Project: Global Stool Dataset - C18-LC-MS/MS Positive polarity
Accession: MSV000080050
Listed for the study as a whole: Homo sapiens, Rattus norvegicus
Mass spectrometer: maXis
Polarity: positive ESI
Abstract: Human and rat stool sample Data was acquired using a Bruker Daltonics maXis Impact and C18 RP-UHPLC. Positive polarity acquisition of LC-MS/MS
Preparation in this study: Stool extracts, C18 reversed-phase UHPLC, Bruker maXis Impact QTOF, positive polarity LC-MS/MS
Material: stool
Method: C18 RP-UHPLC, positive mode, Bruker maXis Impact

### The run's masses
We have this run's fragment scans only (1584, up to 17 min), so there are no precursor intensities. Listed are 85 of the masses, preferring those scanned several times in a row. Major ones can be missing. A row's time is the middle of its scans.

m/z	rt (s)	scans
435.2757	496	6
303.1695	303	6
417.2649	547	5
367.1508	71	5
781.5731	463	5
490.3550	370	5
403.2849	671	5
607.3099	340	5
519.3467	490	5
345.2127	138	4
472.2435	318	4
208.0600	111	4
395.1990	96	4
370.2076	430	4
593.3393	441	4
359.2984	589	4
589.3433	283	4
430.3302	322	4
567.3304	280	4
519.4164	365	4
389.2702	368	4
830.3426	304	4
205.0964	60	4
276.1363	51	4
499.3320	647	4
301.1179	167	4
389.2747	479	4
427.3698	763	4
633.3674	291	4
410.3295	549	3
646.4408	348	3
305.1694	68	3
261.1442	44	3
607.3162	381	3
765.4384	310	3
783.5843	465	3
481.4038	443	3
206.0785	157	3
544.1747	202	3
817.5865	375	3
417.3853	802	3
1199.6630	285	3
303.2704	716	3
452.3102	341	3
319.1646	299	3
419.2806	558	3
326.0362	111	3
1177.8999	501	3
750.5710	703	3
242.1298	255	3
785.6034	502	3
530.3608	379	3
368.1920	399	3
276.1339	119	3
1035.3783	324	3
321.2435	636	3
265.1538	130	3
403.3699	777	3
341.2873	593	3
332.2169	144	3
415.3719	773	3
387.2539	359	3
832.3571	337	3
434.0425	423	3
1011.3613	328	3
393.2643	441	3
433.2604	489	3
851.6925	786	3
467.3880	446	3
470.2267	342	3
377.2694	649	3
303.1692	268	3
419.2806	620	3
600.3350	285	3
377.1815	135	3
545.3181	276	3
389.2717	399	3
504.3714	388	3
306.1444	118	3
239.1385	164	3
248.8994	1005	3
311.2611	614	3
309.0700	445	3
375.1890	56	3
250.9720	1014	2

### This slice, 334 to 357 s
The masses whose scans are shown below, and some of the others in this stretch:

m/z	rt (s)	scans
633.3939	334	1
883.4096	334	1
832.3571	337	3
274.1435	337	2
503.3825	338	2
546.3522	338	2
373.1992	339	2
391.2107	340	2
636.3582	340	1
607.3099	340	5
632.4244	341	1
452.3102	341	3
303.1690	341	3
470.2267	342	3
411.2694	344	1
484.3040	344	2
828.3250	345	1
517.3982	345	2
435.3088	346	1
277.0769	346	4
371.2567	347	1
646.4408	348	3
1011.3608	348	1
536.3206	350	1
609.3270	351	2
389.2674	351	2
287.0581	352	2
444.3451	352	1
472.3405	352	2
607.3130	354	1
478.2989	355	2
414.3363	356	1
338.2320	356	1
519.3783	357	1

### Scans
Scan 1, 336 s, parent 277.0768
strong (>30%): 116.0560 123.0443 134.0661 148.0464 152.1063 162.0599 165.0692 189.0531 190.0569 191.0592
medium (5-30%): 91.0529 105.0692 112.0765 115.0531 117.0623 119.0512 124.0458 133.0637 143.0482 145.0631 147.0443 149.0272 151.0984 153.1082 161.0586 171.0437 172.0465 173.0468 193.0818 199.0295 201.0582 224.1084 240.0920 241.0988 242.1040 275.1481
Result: Losses from the precursor: HCl to 241.0988, C6H6 to 199.0295.

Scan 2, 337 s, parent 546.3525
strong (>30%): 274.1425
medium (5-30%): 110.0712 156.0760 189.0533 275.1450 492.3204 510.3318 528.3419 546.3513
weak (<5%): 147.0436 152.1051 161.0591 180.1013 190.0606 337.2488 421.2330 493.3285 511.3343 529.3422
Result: Ion C30H48N3O6+, likely [M+H]+ of C30H47N3O6; structure open. A better scan would help confirm this.
Chance of each structure for C30H47N3O6 [M+H]+:
CC(CCC(=O)O)C1CCC2C3C(O)CC4CC(NC(Cc5cnc[nH]5)C(=O)O)CCC4(C)C3CC(O)C12C, p=0.23
His-CA, CC(CCC(=O)NC(Cc1cnc[nH]1)C(=O)O)C1CCC2C3C(O)CC4CC(O)CCC4(C)C3CC(O)C12C, p=0.20
CC(CCC(=O)c1ncc(CC(N)C(=O)O)[nH]1)C1CCC2C3C(O)CC4CC(O)CCC4(C)C3CC(O)C12C, p=0.04
none of these, p=0.53
Fragment ions:
m/z 546.3513 C30H48N3O6+ (precursor)
m/z 528.3419 C30H46N3O5+ (H2O lost)
m/z 510.3318 C30H44N3O4+ (2 H2O lost)
m/z 180.1013 C10H14NO2+
m/z 156.0760 C6H10N3O2+
m/z 110.0712 C5H8N3+

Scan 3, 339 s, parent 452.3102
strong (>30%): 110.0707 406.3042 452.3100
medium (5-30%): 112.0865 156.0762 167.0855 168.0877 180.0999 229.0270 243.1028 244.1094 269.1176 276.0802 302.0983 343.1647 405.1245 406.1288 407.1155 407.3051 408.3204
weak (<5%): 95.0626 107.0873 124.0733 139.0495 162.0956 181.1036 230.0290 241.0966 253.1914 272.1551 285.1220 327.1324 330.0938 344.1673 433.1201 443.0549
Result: Losses from the precursor: CO2 to 408.3204, CH2O2 to 406.3042. Low-mass fragments fit 107.0873 C8H11+.

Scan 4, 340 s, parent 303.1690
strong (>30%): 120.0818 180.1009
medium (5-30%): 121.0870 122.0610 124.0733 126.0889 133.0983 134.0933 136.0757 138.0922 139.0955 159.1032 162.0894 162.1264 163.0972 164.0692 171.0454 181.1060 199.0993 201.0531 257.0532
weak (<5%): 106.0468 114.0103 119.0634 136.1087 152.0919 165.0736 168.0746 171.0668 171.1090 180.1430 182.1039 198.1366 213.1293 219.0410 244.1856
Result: Tentative composition C12H23N4O5+. Possibly formed in the source.
Fragment ions:
m/z 201.0531 C7H9N2O5+
m/z 199.0993 C11H11N4+
m/z 159.1032 C8H15O3+
m/z 152.0919 C5H14NO4+
m/z 138.0922 C8H12NO+
m/z 136.1087 C4H14N3O2+
m/z 136.0757 C8H10NO+
m/z 134.0933 C4H12N3O2+
m/z 133.0983 C5H13N2O2+
m/z 122.0610 C7H8NO+
m/z 120.0818 C8H10N+

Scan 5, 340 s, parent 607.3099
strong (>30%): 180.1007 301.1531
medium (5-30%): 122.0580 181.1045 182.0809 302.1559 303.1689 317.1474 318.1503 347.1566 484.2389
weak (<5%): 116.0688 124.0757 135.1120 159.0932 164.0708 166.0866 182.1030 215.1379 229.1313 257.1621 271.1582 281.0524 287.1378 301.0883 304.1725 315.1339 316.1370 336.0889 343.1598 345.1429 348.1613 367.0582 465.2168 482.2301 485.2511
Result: Ion C33H43N4O7+, likely [M+H]+ of C33H42N4O7; structure open. Likely class: Tetrapyrroles and derivatives.
Fragment ions:
m/z 347.1566 C13H23N4O7+
m/z 317.1474 C12H21N4O6+
m/z 257.1621 C11H21N4O3+
m/z 182.0809 C9H12NO3+
m/z 164.0708 C9H10NO2+

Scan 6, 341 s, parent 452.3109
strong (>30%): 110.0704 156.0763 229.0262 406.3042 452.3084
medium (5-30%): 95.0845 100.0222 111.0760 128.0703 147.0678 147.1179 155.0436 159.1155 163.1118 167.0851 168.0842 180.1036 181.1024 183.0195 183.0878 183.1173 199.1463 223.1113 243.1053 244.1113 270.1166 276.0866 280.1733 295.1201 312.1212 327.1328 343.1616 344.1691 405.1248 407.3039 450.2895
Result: Losses from the precursor: CH2O2 to 406.3042. Low-mass fragments fit 147.1179 C11H15+.

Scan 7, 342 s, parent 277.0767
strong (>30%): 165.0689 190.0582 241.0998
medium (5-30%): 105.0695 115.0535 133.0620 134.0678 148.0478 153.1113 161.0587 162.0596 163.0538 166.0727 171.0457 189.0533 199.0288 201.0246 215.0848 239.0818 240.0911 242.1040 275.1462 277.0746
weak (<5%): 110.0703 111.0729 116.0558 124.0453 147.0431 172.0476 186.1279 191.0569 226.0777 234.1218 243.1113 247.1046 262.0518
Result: Losses from the precursor: HCl to 241.0998, C6H6 to 199.0288.

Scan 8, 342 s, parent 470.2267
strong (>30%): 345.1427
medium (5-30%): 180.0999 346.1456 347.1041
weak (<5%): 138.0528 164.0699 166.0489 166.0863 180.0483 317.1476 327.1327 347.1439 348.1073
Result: Tentative composition C23H36NO7S+. Another ion of the same compound would help confirm this. Much of the strong signal is not assigned to this ion.

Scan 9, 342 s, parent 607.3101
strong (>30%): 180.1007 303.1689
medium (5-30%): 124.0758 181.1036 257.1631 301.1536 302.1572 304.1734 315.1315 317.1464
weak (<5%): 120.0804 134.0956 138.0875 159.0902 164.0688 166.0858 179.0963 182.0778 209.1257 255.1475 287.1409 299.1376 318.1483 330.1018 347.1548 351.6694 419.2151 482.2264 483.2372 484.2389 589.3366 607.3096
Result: Ion C33H43N4O7+, likely [M+H]+ of C33H42N4O7; structure open. Likely class: Tetrapyrroles and derivatives.
Fragment ions:
m/z 607.3096 C33H43N4O7+ (precursor)
m/z 482.2264 C26H32N3O6+
m/z 317.1464 C12H21N4O6+
m/z 315.1315 C12H19N4O6+
m/z 257.1631 C11H21N4O3+
m/z 124.0758 C7H10NO+

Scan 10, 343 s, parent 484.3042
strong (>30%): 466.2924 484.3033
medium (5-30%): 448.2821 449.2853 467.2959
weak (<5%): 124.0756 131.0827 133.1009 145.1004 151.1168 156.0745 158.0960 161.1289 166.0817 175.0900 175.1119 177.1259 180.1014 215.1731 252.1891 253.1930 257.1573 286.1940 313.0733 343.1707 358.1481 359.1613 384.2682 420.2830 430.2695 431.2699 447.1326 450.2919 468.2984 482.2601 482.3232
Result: Tentative composition C29H42NO5+. A better scan would help confirm this.

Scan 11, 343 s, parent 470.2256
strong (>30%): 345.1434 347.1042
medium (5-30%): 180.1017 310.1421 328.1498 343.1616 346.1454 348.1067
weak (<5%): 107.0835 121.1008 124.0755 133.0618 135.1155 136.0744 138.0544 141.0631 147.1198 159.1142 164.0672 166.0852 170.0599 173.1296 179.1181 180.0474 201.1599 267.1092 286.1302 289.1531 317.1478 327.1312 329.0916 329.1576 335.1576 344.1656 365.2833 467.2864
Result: Tentative composition C23H36NO7S+. Another ion of the same compound would help confirm this. Much of the strong signal is not assigned to this ion.

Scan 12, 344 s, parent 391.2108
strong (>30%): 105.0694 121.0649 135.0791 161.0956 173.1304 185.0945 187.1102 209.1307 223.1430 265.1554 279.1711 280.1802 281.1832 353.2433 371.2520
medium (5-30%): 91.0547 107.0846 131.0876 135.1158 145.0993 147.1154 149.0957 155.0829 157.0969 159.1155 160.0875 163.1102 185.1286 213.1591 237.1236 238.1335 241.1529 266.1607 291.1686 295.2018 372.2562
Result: Tentative composition C20H32NaO6+. This spectrum alone may not be enough to confirm it.
Fragment ions:
m/z 295.2018 C19H28NaO+ (CH4O5 lost)
m/z 187.1102 C11H16NaO+
m/z 185.0945 C11H14NaO+
m/z 163.1102 C9H16NaO+
m/z 135.0791 C7H12NaO+
m/z 131.0876 C10H11+
m/z 121.0649 C8H9O+
m/z 91.0547 C7H7+

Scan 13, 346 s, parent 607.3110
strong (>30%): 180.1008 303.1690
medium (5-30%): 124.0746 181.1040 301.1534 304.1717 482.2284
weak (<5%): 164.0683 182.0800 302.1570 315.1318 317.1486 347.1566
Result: Ion C33H43N4O7+, likely [M+H]+ of C33H42N4O7; structure open. Likely class: Tetrapyrroles and derivatives.
Fragment ions:
m/z 482.2284 C26H32N3O6+

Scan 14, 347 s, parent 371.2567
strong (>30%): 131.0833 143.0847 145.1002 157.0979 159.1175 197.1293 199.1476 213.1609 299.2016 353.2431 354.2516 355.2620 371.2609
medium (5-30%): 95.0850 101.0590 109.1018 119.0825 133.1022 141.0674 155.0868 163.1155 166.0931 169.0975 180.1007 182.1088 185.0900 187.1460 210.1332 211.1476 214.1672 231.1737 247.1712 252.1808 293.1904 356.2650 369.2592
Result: Tentative composition C19H35N2O5+.
Fragment ions:
m/z 353.2431 C19H33N2O4+ (H2O lost)
m/z 252.1808 C11H26NO5+
m/z 247.1712 C16H23O2+
m/z 231.1737 C16H23O+
m/z 213.1609 C11H21N2O2+
m/z 211.1476 C16H19+
m/z 210.1332 C8H20NO5+
m/z 199.1476 C15H19+
m/z 197.1293 C10H17N2O2+
m/z 187.1460 C9H19N2O2+
m/z 169.0975 C8H13N2O2+
m/z 159.1175 C12H15+
m/z 157.0979 C7H13N2O2+
m/z 155.0868 C12H11+
m/z 143.0847 C11H11+
m/z 141.0674 C6H9N2O2+
m/z 133.1022 C10H13+
m/z 131.0833 C5H11N2O2+
m/z 119.0825 C4H11N2O2+
m/z 109.1018 C8H13+
m/z 101.0590 C5H9O2+
m/z 95.0850 C7H11+

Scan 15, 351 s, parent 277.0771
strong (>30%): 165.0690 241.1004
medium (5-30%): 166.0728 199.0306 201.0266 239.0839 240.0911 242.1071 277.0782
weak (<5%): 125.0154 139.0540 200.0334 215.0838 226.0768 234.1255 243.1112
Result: Tentatively (2-Chlorophenyl)diphenylmethanol, OC(c1ccccc1)(c1ccccc1)c1ccccc1Cl or a related isomer (C19H15ClO, [M+H-H2O]+). Likely class: Triphenyl compounds.
Chance of each structure for C19H15ClO [M+H-H2O]+:
(2-Chlorophenyl)diphenylmethanol, OC(c1ccccc1)(c1ccccc1)c1ccccc1Cl, p=0.44
none of these, p=0.56
Fragment ions:
m/z 277.0782 C19H14Cl+ (precursor)
m/z 241.1004 C19H13+ (HCl lost)
m/z 199.0306 C13H8Cl+ (C6H6 lost)
m/z 165.0690 C13H9+

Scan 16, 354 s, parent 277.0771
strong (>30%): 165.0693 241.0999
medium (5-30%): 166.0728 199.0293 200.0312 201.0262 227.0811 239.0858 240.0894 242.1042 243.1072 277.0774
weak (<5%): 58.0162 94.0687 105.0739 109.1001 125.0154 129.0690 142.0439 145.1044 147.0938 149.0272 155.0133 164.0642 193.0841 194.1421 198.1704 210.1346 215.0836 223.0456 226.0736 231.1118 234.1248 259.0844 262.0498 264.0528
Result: Losses from the precursor: HCl to 241.0999, C6H6 to 199.0293. Tentative formulas, best first: C14H14ClN2O2+ 0.30.

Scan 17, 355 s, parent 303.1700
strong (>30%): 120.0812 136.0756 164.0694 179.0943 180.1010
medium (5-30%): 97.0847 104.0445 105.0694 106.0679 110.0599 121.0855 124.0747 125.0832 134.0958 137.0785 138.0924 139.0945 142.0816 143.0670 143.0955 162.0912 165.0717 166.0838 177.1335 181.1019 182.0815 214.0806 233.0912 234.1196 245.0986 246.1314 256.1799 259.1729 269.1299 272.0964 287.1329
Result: Tentative composition C17H23N2O3+. A better scan would help confirm this.
Fragment ions:
m/z 269.1299 C16H17N2O2+
m/z 233.0912 C12H13N2O3+ (C5H10 lost)
m/z 182.0815 C9H12NO3+
m/z 180.1010 C10H14NO2+
m/z 162.0912 C10H12NO+
m/z 138.0924 C8H12NO+
m/z 136.0756 C8H10NO+
m/z 134.0958 C9H12N+
m/z 124.0747 C7H10NO+
m/z 120.0812 C8H10N+
m/z 110.0599 C6H8NO+
m/z 105.0694 C8H9+

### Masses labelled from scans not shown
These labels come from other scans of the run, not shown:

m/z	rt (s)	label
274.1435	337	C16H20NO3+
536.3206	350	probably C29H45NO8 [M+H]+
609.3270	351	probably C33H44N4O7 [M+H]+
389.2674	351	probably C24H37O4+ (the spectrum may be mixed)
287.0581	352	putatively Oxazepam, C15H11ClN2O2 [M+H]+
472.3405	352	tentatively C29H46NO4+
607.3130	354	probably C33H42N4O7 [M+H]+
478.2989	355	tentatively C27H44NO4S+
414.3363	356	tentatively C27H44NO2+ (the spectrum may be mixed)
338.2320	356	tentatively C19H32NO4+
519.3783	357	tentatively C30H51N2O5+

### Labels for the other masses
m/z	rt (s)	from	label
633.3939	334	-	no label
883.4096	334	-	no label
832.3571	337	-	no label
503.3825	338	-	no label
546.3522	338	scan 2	probably C30H47N3O6 [M+H]+
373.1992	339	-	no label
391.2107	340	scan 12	tentatively C20H32NaO6+
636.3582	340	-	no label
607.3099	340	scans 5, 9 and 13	probably C33H42N4O7 [M+H]+
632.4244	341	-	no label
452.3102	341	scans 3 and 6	no label
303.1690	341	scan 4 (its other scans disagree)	tentatively C12H23N4O5+
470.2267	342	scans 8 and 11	tentatively C23H36NO7S+ (the spectrum may be mixed)
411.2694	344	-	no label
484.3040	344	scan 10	tentatively C29H42NO5+
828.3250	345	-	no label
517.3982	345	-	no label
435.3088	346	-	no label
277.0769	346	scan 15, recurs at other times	tentatively (2-Chlorophenyl)diphenylmethanol or an isomer, C19H15ClO [M+H-H2O]+ (perhaps background, or a peak's tail)
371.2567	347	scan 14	tentatively C19H35N2O5+
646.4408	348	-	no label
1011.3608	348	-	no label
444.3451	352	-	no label